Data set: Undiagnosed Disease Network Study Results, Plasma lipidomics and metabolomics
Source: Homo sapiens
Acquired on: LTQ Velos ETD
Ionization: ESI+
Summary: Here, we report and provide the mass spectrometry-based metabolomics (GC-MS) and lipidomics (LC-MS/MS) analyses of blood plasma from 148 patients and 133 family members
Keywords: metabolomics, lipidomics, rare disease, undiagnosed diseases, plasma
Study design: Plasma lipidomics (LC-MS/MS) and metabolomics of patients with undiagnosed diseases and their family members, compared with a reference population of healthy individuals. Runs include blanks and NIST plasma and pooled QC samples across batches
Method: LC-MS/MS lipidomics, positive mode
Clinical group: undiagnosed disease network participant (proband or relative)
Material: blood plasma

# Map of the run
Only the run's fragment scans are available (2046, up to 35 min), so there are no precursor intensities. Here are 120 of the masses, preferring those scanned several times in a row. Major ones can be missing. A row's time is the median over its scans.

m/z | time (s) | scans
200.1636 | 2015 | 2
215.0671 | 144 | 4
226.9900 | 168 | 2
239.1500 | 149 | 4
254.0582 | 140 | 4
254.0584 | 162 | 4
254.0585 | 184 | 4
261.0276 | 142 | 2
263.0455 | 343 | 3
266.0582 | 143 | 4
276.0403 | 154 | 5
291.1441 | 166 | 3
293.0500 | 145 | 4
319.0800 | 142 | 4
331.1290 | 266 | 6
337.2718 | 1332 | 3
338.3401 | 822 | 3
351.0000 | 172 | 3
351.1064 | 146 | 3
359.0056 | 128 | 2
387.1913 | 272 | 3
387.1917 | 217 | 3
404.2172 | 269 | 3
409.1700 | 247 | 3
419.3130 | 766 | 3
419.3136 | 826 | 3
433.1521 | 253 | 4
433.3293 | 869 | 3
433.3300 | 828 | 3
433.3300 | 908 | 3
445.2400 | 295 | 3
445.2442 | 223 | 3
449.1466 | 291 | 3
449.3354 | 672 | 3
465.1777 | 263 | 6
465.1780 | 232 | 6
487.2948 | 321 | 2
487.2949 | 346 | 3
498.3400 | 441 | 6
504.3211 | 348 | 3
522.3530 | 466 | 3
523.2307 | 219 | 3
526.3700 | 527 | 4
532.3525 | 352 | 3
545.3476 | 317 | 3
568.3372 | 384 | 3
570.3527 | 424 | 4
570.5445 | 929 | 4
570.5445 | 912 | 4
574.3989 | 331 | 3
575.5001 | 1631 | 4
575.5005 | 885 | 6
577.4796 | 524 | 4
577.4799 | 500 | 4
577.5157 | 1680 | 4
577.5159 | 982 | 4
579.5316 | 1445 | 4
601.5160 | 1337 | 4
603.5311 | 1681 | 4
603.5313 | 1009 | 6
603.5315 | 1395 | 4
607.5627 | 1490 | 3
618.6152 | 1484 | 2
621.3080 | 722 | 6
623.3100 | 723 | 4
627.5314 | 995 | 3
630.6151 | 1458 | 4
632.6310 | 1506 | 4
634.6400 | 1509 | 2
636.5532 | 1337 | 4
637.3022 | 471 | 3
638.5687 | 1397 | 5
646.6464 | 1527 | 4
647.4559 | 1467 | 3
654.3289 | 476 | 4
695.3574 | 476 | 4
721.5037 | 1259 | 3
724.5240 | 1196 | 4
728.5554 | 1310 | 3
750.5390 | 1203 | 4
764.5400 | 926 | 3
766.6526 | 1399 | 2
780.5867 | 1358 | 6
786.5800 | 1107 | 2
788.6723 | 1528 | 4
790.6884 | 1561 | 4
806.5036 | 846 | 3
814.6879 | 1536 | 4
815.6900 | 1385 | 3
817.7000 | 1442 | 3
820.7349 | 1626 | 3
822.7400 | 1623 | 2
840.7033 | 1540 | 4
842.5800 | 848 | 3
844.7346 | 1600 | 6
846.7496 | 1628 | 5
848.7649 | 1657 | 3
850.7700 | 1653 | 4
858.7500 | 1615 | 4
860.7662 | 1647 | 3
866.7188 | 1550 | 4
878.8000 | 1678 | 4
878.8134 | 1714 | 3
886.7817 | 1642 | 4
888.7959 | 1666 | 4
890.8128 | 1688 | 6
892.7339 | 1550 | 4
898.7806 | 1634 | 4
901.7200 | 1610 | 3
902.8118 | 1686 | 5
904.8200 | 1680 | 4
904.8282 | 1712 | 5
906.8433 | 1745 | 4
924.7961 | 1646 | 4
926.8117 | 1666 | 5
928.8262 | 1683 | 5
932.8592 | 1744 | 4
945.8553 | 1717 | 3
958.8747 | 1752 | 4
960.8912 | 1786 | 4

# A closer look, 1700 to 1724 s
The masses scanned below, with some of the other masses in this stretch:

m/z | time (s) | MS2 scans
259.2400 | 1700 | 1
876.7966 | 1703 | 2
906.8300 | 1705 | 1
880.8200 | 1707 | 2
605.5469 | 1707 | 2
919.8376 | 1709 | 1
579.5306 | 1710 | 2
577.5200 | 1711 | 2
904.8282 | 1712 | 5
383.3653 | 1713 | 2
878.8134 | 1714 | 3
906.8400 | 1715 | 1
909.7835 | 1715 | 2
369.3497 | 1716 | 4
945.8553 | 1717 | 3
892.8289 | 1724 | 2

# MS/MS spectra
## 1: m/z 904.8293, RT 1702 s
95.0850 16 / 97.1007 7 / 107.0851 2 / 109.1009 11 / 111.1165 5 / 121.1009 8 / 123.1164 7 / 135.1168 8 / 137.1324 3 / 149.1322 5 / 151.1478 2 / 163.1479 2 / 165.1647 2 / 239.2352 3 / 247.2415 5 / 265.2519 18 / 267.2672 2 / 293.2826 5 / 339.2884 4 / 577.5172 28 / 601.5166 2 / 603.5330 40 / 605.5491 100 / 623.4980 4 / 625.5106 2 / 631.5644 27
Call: [M+NH4]+ of TG 54:2, C57H106O6 (rule-based lipid annotation).
Assigned peaks:
  95.0850 = C7H11+
  97.1007 = C7H13+
  109.1009 = C8H13+
  111.1165 = C8H15+
  121.1009 = C9H13+
  123.1164 = C9H15+
  135.1168 = C10H15+
  149.1322 = C11H17+
  247.2415 = C18H31+
  265.2519 = C18H33O+
  293.2826 = C20H37O+
  339.2884 = C21H39O3+
  577.5172 = C37H69O4+
  603.5330 = C39H71O4+
  605.5491 = C39H73O4+
  631.5644 = C41H75O4+

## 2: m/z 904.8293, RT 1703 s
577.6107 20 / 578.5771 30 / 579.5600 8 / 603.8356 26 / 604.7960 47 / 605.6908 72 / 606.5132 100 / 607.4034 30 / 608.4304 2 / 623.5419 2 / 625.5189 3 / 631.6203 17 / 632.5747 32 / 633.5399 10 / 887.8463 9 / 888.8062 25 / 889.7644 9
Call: The ion is C57H110NO6+. A better scan would help confirm this.

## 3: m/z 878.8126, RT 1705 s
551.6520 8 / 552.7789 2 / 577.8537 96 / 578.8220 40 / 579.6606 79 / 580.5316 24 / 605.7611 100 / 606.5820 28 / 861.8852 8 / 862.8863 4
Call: Tentative composition C55H108NO6+.

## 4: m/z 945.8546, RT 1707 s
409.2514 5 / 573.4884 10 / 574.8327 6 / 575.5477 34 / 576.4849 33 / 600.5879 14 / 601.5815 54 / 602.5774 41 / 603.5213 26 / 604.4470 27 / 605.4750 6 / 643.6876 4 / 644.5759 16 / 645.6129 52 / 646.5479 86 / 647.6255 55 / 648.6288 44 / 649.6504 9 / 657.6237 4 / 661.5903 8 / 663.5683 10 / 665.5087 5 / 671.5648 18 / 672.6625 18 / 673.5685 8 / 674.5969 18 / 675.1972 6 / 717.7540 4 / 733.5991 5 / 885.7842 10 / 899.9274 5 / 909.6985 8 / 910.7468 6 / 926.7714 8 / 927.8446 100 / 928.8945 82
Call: Tentative composition C59H113N2O6+. Another ion of the same compound would help confirm this.

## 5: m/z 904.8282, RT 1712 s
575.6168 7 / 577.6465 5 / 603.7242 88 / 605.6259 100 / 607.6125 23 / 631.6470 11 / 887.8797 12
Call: The ion is C57H110NO6+. A better scan would help confirm this.

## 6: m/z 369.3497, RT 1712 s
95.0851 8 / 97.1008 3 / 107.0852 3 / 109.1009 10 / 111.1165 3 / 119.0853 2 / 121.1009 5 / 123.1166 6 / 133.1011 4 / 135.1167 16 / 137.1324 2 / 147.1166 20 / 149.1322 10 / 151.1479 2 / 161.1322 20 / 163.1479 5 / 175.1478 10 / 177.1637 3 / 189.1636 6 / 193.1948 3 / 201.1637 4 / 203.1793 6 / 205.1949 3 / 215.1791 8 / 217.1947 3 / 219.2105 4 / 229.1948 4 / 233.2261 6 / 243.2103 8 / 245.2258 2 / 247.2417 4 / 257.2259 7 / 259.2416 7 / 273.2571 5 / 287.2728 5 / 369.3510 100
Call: The ion is C27H45+. (p = 1.00). Likely class: Steroids and steroid derivatives.
Assigned peaks:
  95.0851 = C7H11+
  97.1008 = C7H13+
  107.0852 = C8H11+
  109.1009 = C8H13+
  111.1165 = C8H15+
  119.0853 = C9H11+
  121.1009 = C9H13+
  123.1166 = C9H15+
  133.1011 = C10H13+
  135.1167 = C10H15+
  137.1324 = C10H17+
  147.1166 = C11H15+
  149.1322 = C11H17+
  151.1479 = C11H19+
  161.1322 = C12H17+
  163.1479 = C12H19+
  175.1478 = C13H19+
  177.1637 = C13H21+
  189.1636 = C14H21+
  193.1948 = C14H25+
  201.1637 = C15H21+
  203.1793 = C15H23+
  205.1949 = C15H25+
  215.1791 = C16H23+
  217.1947 = C16H25+
  219.2105 = C16H27+
  229.1948 = C17H25+
  233.2261 = C17H29+
  243.2103 = C18H27+
  245.2258 = C18H29+
  247.2417 = C18H31+
  257.2259 = C19H29+
  259.2416 = C19H31+
  273.2571 = C20H33+ (loss of C7H12)
  287.2728 = C21H35+ (loss of C6H10)
  369.3510 = C27H45+ precursor

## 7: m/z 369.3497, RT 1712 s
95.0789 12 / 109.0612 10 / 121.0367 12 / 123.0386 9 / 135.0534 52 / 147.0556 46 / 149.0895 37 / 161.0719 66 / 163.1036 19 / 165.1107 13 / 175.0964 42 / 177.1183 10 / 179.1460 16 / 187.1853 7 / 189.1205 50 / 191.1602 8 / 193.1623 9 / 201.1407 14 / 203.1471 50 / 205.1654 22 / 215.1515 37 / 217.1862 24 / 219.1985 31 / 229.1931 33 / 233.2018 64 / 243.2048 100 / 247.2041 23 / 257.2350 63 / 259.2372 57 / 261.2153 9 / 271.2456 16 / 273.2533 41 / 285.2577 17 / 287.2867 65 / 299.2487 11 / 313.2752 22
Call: The ion is C27H45+. A better scan would help confirm this. Some main peaks are unassigned, so the spectrum may be mixed.

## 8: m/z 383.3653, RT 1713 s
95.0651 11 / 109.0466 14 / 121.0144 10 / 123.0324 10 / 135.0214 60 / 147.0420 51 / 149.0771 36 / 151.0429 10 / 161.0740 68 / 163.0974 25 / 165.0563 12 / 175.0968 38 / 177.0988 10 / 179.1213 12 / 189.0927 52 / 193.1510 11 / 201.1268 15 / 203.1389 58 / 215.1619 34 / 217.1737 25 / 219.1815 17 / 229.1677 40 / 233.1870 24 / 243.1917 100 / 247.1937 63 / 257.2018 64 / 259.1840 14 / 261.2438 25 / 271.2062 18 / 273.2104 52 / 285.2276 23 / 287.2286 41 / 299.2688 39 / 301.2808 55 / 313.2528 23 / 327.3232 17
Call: The ion is C28H47+. A better scan would help confirm this. Some main peaks are unassigned, so the spectrum may be mixed.

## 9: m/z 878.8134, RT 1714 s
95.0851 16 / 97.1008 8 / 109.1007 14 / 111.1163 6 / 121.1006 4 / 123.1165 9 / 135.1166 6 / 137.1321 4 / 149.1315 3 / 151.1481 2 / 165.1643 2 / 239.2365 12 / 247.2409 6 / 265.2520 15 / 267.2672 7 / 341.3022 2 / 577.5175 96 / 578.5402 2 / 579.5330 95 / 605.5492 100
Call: triacylglycerol; TG 52:1; C55H104O6; [M+NH4]+. Only the total of carbons and double bonds is known.
Assigned peaks:
  95.0851 = C7H11+
  97.1008 = C7H13+
  109.1007 = C8H13+
  111.1163 = C8H15+
  121.1006 = C9H13+
  123.1165 = C9H15+
  135.1166 = C10H15+
  137.1321 = C10H17+
  239.2365 = C16H31O+
  247.2409 = C18H31+
  265.2520 = C18H33O+
  267.2672 = C18H35O+
  577.5175 = C37H69O4+
  579.5330 = C37H71O4+
  605.5492 = C39H73O4+

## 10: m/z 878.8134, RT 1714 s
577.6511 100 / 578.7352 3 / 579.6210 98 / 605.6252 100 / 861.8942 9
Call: Tentative composition C55H108NO6+. A better scan would help confirm this.

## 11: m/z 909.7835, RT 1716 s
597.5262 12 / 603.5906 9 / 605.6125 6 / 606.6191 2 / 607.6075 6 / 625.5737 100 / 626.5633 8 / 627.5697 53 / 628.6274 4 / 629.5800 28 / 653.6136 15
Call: This mass peaks at the same time as that of scan 1, and together they fit one molecule, C57H106O6, as [M+NH4]+ there and [M+Na]+ here. The ion is then C57H106NaO6+.
Assigned peaks:
  625.5737 = C39H77O5+
  627.5697 = C42H75O3+

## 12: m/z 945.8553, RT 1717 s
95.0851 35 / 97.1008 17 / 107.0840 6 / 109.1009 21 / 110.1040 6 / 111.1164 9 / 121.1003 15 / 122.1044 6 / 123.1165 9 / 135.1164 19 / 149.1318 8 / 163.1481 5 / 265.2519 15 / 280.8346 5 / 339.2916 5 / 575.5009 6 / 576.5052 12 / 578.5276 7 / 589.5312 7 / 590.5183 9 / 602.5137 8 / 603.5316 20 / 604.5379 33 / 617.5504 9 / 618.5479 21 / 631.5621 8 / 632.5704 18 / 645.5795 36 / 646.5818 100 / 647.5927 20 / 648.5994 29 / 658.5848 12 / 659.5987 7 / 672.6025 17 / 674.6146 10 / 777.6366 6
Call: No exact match. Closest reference: TG 56:4 ([M+NH4]+ 928.8328), shifted by +17.0265 (+H3N). Ion formula C59H113N2O6+. The scaffold is a hypothesis.
Assigned peaks:
  95.0851 = C7H11+
  97.1008 = C7H13+
  109.1009 = C8H13+
  111.1164 = C8H15+
  121.1003 = C9H13+
  123.1165 = C9H15+
  135.1164 = C10H15+
  149.1318 = C11H17+
  163.1481 = C12H19+
  265.2519 = C18H33O+
  603.5316 = C39H71O4+
  631.5621 = C36H75N2O6+
  632.5704 = C41H76O4+•

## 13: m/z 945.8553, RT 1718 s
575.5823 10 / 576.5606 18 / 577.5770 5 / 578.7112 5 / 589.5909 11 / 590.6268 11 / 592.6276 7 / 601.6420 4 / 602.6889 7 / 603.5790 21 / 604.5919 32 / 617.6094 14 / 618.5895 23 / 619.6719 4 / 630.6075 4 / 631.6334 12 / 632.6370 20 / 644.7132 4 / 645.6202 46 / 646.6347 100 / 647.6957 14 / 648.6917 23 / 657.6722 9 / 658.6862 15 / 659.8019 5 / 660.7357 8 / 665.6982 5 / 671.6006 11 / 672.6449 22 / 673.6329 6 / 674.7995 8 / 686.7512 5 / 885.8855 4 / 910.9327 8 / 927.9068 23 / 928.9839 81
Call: Tentative composition C59H113N2O6+. Another ion of the same compound would help confirm this.

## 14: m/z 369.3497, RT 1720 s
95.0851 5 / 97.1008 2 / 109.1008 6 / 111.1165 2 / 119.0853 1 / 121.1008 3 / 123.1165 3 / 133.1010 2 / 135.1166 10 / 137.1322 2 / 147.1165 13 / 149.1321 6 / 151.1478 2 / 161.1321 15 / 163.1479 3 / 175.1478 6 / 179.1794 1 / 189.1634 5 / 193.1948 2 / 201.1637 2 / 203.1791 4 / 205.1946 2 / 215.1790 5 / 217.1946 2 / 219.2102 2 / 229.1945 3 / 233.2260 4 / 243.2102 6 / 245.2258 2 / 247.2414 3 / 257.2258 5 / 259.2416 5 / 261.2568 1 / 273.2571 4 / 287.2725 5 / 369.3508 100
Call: The ion is C27H45+. (p = 1.00). Likely class: Steroids and steroid derivatives.
Assigned peaks:
  95.0851 = C7H11+
  97.1008 = C7H13+
  109.1008 = C8H13+
  111.1165 = C8H15+
  119.0853 = C9H11+
  121.1008 = C9H13+
  123.1165 = C9H15+
  133.1010 = C10H13+
  135.1166 = C10H15+
  137.1322 = C10H17+
  147.1165 = C11H15+
  149.1321 = C11H17+
  151.1478 = C11H19+
  161.1321 = C12H17+
  163.1479 = C12H19+
  175.1478 = C13H19+
  179.1794 = C13H23+
  189.1634 = C14H21+
  193.1948 = C14H25+
  201.1637 = C15H21+
  203.1791 = C15H23+
  205.1946 = C15H25+
  215.1790 = C16H23+
  217.1946 = C16H25+
  219.2102 = C16H27+
  229.1945 = C17H25+
  233.2260 = C17H29+
  243.2102 = C18H27+
  245.2258 = C18H29+
  247.2414 = C18H31+
  257.2258 = C19H29+
  259.2416 = C19H31+
  261.2568 = C19H33+
  273.2571 = C20H33+ (loss of C7H12)
  287.2725 = C21H35+ (loss of C6H10)
  369.3508 = C27H45+ precursor

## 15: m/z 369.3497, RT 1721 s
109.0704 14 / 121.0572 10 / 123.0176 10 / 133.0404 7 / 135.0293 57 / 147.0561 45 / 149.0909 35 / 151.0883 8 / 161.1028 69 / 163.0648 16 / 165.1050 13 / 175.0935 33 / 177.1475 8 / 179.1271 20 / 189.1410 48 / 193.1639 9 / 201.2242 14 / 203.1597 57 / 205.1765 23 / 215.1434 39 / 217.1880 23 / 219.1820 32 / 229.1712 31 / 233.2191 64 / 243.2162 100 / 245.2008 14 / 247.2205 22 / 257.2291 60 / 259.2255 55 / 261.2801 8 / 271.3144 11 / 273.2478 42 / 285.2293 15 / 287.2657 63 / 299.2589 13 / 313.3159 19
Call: The ion is C27H45+. A better scan would help confirm this. Some main peaks are unassigned, so the spectrum may be mixed.

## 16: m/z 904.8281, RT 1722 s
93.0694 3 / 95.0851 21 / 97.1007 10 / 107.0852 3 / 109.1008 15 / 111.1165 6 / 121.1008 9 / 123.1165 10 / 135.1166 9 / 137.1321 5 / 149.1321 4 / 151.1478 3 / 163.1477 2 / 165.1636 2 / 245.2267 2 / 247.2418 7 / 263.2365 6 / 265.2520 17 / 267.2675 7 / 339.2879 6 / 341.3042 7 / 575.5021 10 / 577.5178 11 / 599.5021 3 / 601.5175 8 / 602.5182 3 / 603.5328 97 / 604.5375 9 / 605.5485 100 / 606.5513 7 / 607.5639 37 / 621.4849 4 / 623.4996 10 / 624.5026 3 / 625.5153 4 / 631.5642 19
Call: [M+NH4]+ of TG 54:2, C57H106O6 (rule-based lipid annotation). Only the total of carbons and double bonds is known.
Assigned peaks:
  95.0851 = C7H11+
  97.1007 = C7H13+
  109.1008 = C8H13+
  111.1165 = C8H15+
  121.1008 = C9H13+
  123.1165 = C9H15+
  135.1166 = C10H15+
  137.1321 = C10H17+
  149.1321 = C11H17+
  247.2418 = C18H31+
  263.2365 = C18H31O+
  265.2520 = C18H33O+
  267.2675 = C18H35O+
  339.2879 = C21H39O3+
  341.3042 = C21H41O3+
  575.5021 = C37H67O4+
  577.5178 = C37H69O4+
  603.5328 = C39H71O4+
  605.5485 = C39H73O4+
  607.5639 = C39H75O4+
  631.5642 = C41H75O4+

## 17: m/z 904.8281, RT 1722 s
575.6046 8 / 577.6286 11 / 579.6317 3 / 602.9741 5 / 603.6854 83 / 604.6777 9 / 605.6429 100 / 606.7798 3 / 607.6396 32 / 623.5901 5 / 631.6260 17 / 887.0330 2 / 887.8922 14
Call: Tentative composition C57H110NO6+.

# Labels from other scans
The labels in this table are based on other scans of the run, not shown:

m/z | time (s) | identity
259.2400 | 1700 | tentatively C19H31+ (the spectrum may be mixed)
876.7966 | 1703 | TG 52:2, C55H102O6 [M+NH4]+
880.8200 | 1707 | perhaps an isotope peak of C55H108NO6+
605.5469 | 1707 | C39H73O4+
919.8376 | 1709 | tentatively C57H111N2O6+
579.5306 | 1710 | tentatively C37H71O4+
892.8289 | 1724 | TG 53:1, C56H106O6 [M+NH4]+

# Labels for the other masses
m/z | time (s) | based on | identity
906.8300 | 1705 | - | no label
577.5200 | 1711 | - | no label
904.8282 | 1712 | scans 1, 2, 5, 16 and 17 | TG 54:2, C57H106O6 [M+NH4]+
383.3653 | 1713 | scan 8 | probably C28H47+ (the spectrum may be mixed)
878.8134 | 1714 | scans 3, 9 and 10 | TG 52:1, C55H104O6 [M+NH4]+
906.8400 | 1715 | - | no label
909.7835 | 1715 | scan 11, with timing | probably [M+Na]+ of the molecule that gives 904.8282 (TG 54:2)
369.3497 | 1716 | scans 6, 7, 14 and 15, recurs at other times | C27H45+ (perhaps background, or a peak's tail)
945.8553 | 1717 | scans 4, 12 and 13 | tentatively C59H113N2O6+

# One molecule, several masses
- At 1712 s, 2 masses probably come from one molecule, TG 54:2 (C57H106O6): 904.8282 [M+NH4]+ and 909.7835 [M+Na]+.